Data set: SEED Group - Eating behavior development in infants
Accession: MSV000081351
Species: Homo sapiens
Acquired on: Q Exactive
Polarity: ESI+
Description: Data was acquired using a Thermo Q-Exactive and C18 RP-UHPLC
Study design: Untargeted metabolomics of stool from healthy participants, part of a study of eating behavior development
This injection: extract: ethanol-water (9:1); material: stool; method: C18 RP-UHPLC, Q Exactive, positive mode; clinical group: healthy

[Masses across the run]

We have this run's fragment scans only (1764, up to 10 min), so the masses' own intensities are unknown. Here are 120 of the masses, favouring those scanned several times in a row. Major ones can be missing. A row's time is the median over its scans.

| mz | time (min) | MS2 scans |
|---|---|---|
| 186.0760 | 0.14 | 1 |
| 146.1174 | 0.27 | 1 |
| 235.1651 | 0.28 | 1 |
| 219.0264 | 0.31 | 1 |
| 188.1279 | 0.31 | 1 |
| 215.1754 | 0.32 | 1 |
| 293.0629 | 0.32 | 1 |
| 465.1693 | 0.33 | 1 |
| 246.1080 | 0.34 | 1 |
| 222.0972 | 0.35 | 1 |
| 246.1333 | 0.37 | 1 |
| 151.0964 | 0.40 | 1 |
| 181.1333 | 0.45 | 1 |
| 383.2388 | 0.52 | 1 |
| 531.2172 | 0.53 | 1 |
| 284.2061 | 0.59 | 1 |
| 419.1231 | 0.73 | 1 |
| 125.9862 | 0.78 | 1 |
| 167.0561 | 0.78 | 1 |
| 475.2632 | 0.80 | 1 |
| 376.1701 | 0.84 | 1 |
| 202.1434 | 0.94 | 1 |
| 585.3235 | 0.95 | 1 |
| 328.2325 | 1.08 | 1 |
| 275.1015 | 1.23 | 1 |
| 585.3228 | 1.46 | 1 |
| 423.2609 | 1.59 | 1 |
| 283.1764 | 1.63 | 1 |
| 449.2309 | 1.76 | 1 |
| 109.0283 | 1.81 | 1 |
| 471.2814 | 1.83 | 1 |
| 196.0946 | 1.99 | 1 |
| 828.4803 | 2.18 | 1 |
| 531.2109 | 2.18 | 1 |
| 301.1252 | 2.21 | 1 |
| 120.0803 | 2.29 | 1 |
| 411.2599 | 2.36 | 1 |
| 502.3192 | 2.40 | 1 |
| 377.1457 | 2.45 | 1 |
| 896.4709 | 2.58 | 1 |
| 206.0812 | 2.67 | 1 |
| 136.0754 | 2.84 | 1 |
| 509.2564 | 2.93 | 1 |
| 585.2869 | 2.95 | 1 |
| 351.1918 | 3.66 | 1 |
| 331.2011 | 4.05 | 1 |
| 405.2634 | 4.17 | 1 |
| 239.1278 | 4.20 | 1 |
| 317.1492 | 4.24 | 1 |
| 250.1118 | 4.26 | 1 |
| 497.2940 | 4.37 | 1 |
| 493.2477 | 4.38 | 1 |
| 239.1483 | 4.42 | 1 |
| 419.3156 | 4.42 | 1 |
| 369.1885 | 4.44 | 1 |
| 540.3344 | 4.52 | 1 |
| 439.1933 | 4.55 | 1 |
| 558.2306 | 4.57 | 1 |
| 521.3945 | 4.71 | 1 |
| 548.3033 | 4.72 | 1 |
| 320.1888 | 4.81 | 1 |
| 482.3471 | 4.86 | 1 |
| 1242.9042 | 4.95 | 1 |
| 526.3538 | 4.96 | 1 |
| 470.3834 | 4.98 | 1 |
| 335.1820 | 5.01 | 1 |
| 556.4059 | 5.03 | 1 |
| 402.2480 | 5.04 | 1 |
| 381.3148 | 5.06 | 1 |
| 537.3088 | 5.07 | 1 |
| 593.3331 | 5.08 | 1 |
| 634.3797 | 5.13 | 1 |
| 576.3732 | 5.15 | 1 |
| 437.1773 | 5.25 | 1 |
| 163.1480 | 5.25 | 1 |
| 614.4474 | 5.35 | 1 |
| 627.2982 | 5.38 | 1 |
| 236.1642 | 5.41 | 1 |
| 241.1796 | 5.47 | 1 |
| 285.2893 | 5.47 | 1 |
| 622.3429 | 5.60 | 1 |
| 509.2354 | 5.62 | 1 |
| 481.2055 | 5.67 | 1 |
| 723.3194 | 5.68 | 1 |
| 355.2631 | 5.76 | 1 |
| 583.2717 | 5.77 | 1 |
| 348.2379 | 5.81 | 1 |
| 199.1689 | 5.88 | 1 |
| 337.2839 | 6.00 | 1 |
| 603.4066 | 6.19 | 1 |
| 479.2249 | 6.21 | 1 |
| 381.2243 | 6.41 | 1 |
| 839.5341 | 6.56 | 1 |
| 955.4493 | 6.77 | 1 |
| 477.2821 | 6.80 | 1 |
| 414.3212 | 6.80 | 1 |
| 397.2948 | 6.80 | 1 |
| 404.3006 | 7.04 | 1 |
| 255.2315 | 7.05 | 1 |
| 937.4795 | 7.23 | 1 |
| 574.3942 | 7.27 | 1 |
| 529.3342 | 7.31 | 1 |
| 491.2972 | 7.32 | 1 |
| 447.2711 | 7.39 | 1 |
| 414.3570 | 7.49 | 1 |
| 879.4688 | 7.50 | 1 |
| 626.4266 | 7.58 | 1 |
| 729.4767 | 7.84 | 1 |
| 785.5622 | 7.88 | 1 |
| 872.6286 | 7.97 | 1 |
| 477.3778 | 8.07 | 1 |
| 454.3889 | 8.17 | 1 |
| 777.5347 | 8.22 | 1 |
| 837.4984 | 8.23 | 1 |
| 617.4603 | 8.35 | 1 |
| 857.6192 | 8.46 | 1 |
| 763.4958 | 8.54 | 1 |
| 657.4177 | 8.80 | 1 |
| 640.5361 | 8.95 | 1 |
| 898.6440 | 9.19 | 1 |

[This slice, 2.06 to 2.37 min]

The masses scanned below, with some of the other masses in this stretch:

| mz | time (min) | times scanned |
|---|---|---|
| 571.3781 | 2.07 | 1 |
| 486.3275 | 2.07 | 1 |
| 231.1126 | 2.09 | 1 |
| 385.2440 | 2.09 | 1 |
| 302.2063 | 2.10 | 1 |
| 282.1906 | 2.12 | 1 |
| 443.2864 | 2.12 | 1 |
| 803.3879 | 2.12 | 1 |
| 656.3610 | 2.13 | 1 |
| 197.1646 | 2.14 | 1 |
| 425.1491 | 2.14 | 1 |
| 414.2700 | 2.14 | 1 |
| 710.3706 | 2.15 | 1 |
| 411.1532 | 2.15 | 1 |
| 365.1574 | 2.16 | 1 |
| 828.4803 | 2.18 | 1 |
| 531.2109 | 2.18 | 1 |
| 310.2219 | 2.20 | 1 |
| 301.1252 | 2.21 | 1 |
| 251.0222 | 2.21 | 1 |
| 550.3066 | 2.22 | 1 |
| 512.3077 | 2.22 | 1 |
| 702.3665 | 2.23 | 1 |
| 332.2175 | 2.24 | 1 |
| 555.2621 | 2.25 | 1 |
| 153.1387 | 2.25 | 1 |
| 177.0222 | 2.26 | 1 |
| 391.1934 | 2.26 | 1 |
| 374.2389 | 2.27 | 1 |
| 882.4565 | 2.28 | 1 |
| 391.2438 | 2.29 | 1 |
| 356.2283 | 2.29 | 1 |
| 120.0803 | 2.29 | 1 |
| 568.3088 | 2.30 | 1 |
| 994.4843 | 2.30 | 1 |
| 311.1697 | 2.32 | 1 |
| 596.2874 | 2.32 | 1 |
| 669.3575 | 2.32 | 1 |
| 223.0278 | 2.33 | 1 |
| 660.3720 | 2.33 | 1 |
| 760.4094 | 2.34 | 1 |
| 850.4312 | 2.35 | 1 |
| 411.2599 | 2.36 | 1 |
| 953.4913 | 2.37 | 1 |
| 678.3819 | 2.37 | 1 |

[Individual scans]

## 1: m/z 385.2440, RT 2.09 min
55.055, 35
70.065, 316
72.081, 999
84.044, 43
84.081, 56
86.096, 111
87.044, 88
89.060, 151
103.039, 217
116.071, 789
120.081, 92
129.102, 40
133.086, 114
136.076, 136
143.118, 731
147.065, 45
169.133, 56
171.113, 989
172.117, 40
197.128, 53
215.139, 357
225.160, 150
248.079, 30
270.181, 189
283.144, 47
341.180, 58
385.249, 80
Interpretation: Likely formula C18H32N4O5 ([M+H]+, ion C18H33N4O5+).
Peaks:
- 385.249: precursor
- 270.181: C13H24N3O3+
- 225.160: C12H21N2O2+
- 215.139: C10H19N2O3+
- 197.128: C10H17N2O2+
- 171.113: C8H15N2O2+
- 169.133: C9H17N2O+
- 147.065: C6H11O4+
- 143.118: C7H15N2O+
- 136.076: C8H10NO+
- 129.102: C6H13N2O+
- 120.081: C8H10N+
- 116.071: C5H10NO2+
- 103.039: C4H7O3+
- 87.044: C4H7O2+
- 86.096: C5H12N+
- 84.081: C5H10N+
- 84.044: C4H6NO+
- 72.081: C4H10N+
- 70.065: C4H8N+

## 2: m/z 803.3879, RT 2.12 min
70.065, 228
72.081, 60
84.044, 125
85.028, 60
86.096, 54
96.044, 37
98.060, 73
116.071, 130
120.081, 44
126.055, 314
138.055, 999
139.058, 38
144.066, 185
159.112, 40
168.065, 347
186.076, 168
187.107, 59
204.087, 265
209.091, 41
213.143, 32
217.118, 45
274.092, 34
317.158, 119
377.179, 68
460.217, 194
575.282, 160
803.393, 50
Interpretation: Fragments with one fitting formula: 144.066 C6H10NO3+, 138.055 C7H8NO2+, 126.055 C6H8NO2+, 116.071 C5H10NO2+, 86.096 C5H12N+, 85.028 C4H5O2+, 84.044 C4H6NO+, 72.081 C4H10N+, 70.065 C4H8N+.

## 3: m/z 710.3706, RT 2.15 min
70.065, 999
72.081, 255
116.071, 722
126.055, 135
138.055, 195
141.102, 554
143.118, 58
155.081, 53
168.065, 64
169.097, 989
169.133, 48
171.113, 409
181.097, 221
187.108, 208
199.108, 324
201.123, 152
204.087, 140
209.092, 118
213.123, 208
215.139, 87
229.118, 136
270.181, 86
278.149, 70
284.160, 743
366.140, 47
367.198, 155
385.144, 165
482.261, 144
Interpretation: Fragments with one fitting formula: 171.113 C8H15N2O2+, 169.097 C8H13N2O2+, 168.065 C8H10NO3+, 155.081 C7H11N2O2+, 143.118 C7H15N2O+, 141.102 C7H13N2O+, 138.055 C7H8NO2+, 126.055 C6H8NO2+, 116.071 C5H10NO2+, 72.081 C4H10N+, 70.065 C4H8N+.

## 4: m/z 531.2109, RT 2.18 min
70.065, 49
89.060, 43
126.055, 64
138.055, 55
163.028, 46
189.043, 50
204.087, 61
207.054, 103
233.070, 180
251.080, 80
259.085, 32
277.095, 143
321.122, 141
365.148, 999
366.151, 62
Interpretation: Fragments with one fitting formula: 138.055 C7H8NO2+, 126.055 C6H8NO2+.

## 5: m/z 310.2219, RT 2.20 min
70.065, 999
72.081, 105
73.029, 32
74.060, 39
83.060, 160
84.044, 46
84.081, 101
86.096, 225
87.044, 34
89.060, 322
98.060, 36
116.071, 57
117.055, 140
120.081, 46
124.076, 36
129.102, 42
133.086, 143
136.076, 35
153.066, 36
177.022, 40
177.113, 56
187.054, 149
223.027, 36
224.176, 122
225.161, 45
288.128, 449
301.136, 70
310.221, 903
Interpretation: Ion formula probably C14H32NO6+. This scan alone may not settle the call.
Peaks:
- 310.221: precursor
- 177.113: C8H17O4+
- 120.081: C8H10N+
- 117.055: C5H9O3+
- 116.071: C5H10NO2+
- 89.060: C4H9O2+
- 86.096: C5H12N+
- 84.081: C5H10N+
- 84.044: C4H6NO+
- 72.081: C4H10N+
- 70.065: C4H8N+

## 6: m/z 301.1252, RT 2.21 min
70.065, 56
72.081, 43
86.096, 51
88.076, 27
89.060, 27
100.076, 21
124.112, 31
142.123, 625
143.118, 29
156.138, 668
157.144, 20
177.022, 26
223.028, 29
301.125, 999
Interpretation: Ion formula probably C12H22NaO7+. Another ion of the same compound would help confirm this. Much of the strong signal is not assigned to this ion.

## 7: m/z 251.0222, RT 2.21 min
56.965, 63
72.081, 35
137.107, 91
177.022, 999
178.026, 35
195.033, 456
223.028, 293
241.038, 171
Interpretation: Probably not a sample metabolite as such: calcium adduct ion, CaC10H11O5+.

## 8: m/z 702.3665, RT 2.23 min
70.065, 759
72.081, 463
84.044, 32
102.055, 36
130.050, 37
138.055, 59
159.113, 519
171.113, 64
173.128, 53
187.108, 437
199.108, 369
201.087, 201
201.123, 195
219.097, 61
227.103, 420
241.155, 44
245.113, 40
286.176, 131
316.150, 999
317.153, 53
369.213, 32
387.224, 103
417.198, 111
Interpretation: Ion formula probably C30H52N7O12+.
Peaks:
- 316.150: C13H22N3O6+
- 286.176: C13H24N3O4+
- 245.113: C10H17N2O5+
- 241.155: C12H21N2O3+
- 227.103: C10H15N2O4+
- 219.097: C8H15N2O5+
- 201.123: C9H17N2O3+
- 201.087: C8H13N2O4+
- 199.108: C9H15N2O3+
- 187.108: C8H15N2O3+
- 173.128: C8H17N2O2+
- 171.113: C8H15N2O2+
- 159.113: C7H15N2O2+
- 138.055: C7H8NO2+
- 72.081: C4H10N+
- 70.065: C4H8N+

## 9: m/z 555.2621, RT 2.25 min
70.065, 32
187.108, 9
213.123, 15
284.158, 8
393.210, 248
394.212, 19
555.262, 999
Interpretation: Neutral losses: C6H10O5 to 393.210. Fragments with one fitting formula: 70.065 C4H8N+.

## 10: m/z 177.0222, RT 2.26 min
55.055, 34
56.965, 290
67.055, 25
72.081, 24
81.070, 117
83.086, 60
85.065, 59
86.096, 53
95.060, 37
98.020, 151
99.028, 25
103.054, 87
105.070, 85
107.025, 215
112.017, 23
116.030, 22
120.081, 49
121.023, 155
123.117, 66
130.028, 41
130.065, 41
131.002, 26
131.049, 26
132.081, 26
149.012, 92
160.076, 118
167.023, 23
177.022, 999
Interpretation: Fragments with one fitting formula: 85.065 C5H9O+, 81.070 C6H9+, 67.055 C5H7+, 55.055 C4H7+.

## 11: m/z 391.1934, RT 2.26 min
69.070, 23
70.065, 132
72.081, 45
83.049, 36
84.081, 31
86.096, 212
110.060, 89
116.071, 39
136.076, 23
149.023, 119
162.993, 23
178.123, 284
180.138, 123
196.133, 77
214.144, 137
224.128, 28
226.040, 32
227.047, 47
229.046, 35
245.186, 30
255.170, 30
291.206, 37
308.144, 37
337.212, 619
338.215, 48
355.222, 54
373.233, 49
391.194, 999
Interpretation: Fragments with one fitting formula: 116.071 C5H10NO2+, 110.060 C6H8NO+, 86.096 C5H12N+, 83.049 C5H7O+, 72.081 C4H10N+, 70.065 C4H8N+.

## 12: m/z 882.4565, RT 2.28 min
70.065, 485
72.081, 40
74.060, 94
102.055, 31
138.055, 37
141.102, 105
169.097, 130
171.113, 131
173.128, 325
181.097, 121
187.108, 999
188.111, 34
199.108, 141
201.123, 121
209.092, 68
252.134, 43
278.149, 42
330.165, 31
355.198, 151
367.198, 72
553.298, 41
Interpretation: Fragments with one fitting formula: 173.128 C8H17N2O2+, 171.113 C8H15N2O2+, 169.097 C8H13N2O2+, 141.102 C7H13N2O+, 74.060 C3H8NO+, 70.065 C4H8N+.

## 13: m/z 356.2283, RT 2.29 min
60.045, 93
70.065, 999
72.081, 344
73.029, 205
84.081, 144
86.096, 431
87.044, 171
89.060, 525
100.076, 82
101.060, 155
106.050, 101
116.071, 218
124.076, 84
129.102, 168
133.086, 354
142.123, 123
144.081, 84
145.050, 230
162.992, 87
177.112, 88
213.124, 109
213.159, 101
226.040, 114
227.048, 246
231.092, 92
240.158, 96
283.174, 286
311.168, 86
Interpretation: Ion formula probably C15H34NO8+. Another ion of the same compound would help confirm this.
Peaks:
- 283.174: C12H27O7+ (C3H7NO lost)
- 177.112: C8H17O4+
- 145.050: C6H9O4+
- 144.081: C10H10N+
- 142.123: C8H16NO+
- 124.076: C7H10NO+
- 116.071: C5H10NO2+
- 106.050: C3H8NO3+
- 101.060: C5H9O2+
- 100.076: C5H10NO+
- 89.060: C4H9O2+
- 87.044: C4H7O2+
- 86.096: C5H12N+
- 84.081: C5H10N+
- 73.029: C3H5O2+
- 72.081: C4H10N+
- 70.065: C4H8N+
- 60.045: C2H6NO+

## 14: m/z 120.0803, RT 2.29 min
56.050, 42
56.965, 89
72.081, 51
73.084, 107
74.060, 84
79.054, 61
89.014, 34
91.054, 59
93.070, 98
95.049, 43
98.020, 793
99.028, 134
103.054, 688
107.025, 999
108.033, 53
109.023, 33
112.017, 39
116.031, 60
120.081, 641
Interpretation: Ion formula C8H10N+; adduct and structure open. This scan alone may not settle the call. Much of the strong signal is not assigned to this ion.

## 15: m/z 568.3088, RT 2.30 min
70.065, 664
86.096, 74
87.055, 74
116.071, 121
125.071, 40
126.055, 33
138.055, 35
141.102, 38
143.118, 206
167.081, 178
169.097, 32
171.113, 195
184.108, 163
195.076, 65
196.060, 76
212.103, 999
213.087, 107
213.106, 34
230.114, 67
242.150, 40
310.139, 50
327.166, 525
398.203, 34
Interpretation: Fragments with one fitting formula: 171.113 C8H15N2O2+, 167.081 C8H11N2O2+, 143.118 C7H15N2O+, 116.071 C5H10NO2+, 87.055 C3H7N2O+, 86.096 C5H12N+, 70.065 C4H8N+.

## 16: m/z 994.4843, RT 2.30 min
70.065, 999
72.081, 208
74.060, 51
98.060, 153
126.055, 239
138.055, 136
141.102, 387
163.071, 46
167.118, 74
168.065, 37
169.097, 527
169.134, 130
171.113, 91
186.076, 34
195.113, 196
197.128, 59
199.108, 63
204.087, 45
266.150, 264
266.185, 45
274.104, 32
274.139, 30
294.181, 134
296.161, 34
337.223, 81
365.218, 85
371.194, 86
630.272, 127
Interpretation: Fragments with one fitting formula: 171.113 C8H15N2O2+, 169.134 C9H17N2O+, 169.097 C8H13N2O2+, 167.118 C9H15N2O+, 141.102 C7H13N2O+, 138.055 C7H8NO2+, 126.055 C6H8NO2+, 98.060 C5H8NO+, 74.060 C3H8NO+, 72.081 C4H10N+, 70.065 C4H8N+.

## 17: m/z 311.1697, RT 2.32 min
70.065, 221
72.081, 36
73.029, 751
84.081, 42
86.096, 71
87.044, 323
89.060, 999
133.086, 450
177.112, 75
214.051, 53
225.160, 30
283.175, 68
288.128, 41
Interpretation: Fragments with one fitting formula: 89.060 C4H9O2+, 87.044 C4H7O2+, 86.096 C5H12N+, 73.029 C3H5O2+, 70.065 C4H8N+.

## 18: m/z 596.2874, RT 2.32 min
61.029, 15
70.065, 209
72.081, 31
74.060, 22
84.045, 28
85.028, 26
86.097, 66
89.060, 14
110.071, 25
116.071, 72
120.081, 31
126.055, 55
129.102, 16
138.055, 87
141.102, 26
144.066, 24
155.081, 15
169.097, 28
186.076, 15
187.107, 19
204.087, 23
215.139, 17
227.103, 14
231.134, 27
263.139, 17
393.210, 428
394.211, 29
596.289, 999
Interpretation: Likely formula C24H47NO14 ([M+Na]+, ion C24H47NNaO14+). Another ion of the same compound would help confirm this.
Peaks:
- 596.289: precursor
- 393.210: C16H34NaO9+
- 204.087: C8H14NO5+
- 144.066: C6H10NO3+
- 138.055: C7H8NO2+
- 126.055: C6H8NO2+
- 120.081: C8H10N+
- 116.071: C5H10NO2+
- 86.097: C5H12N+
- 85.028: C4H5O2+
- 84.045: C4H6NO+
- 74.060: C3H8NO+
- 72.081: C4H10N+
- 70.065: C4H8N+

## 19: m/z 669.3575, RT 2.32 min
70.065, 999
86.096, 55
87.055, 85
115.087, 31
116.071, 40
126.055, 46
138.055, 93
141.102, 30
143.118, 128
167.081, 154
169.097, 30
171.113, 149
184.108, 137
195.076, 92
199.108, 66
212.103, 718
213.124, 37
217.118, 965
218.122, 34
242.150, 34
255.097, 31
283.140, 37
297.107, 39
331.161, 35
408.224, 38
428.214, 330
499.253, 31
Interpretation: Fragments with one fitting formula: 171.113 C8H15N2O2+, 167.081 C8H11N2O2+, 143.118 C7H15N2O+, 138.055 C7H8NO2+, 87.055 C3H7N2O+, 86.096 C5H12N+, 70.065 C4H8N+.

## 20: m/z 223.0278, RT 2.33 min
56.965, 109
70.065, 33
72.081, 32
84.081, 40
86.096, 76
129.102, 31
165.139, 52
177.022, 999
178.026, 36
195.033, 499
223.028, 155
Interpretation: Probably not a sample metabolite as such: calcium adduct ion, CaC9H11O4+.

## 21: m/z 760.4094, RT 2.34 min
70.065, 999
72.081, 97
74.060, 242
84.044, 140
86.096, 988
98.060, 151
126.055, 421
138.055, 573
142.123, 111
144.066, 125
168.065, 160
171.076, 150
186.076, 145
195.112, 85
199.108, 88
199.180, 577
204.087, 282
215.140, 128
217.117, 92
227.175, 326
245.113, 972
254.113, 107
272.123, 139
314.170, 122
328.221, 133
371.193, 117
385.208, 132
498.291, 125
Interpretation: Fragments with one fitting formula: 171.076 C7H11N2O3+, 144.066 C6H10NO3+, 142.123 C8H16NO+, 138.055 C7H8NO2+, 126.055 C6H8NO2+, 98.060 C5H8NO+, 86.096 C5H12N+, 84.044 C4H6NO+, 74.060 C3H8NO+, 72.081 C4H10N+, 70.065 C4H8N+.

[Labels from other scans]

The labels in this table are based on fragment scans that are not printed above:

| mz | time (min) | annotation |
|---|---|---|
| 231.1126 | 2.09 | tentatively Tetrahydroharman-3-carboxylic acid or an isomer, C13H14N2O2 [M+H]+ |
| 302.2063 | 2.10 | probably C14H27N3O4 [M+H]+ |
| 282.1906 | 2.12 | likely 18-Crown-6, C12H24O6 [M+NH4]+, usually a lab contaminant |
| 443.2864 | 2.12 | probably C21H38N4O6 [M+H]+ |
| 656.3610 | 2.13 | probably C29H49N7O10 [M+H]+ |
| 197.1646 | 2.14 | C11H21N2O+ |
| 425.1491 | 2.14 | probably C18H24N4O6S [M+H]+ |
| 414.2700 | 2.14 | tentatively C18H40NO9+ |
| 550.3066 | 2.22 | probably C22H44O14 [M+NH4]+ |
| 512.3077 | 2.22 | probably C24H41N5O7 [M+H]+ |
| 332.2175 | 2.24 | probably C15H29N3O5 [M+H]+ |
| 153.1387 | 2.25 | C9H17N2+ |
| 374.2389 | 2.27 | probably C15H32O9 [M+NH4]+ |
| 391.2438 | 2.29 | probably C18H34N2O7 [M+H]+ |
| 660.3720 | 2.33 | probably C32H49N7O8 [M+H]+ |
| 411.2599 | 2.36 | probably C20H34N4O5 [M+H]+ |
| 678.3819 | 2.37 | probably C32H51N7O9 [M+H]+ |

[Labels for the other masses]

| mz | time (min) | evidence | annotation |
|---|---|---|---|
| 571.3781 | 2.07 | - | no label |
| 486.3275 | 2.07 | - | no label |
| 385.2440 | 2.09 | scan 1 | probably C18H32N4O5 [M+H]+ |
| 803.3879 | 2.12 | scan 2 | no label |
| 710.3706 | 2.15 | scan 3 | no label |
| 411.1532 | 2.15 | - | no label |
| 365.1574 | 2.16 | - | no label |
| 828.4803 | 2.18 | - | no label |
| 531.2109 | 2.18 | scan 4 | no label |
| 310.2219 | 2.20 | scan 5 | tentatively C14H32NO6+ |
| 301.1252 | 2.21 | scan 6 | tentatively C12H22NaO7+ (the spectrum may be mixed) |
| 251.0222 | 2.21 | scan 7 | probably a calcium adduct ion |
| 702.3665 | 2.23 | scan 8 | tentatively C30H52N7O12+ |
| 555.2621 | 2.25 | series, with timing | probably [M+Na]+ of the molecule that gives 550.3066 (C22H44O14) |
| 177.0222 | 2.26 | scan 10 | no label |
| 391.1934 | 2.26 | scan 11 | no label |
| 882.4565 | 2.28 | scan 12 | no label |
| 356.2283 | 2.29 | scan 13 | tentatively C15H34NO8+ |
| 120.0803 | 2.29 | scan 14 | probably C8H10N+ (the spectrum may be mixed) |
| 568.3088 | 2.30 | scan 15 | no label |
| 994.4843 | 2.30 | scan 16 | no label |
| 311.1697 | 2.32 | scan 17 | no label |
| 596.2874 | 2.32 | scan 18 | probably C24H47NO14 [M+Na]+ |
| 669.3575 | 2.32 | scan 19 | no label |
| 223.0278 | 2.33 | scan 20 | probably a calcium adduct ion |
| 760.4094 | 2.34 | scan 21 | no label |
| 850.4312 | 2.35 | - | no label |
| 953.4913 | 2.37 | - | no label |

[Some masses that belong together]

- At 2.22 min, 2 masses probably come from one molecule, C22H44O14: 550.3066 [M+NH4]+ and 555.2621 [M+Na]+.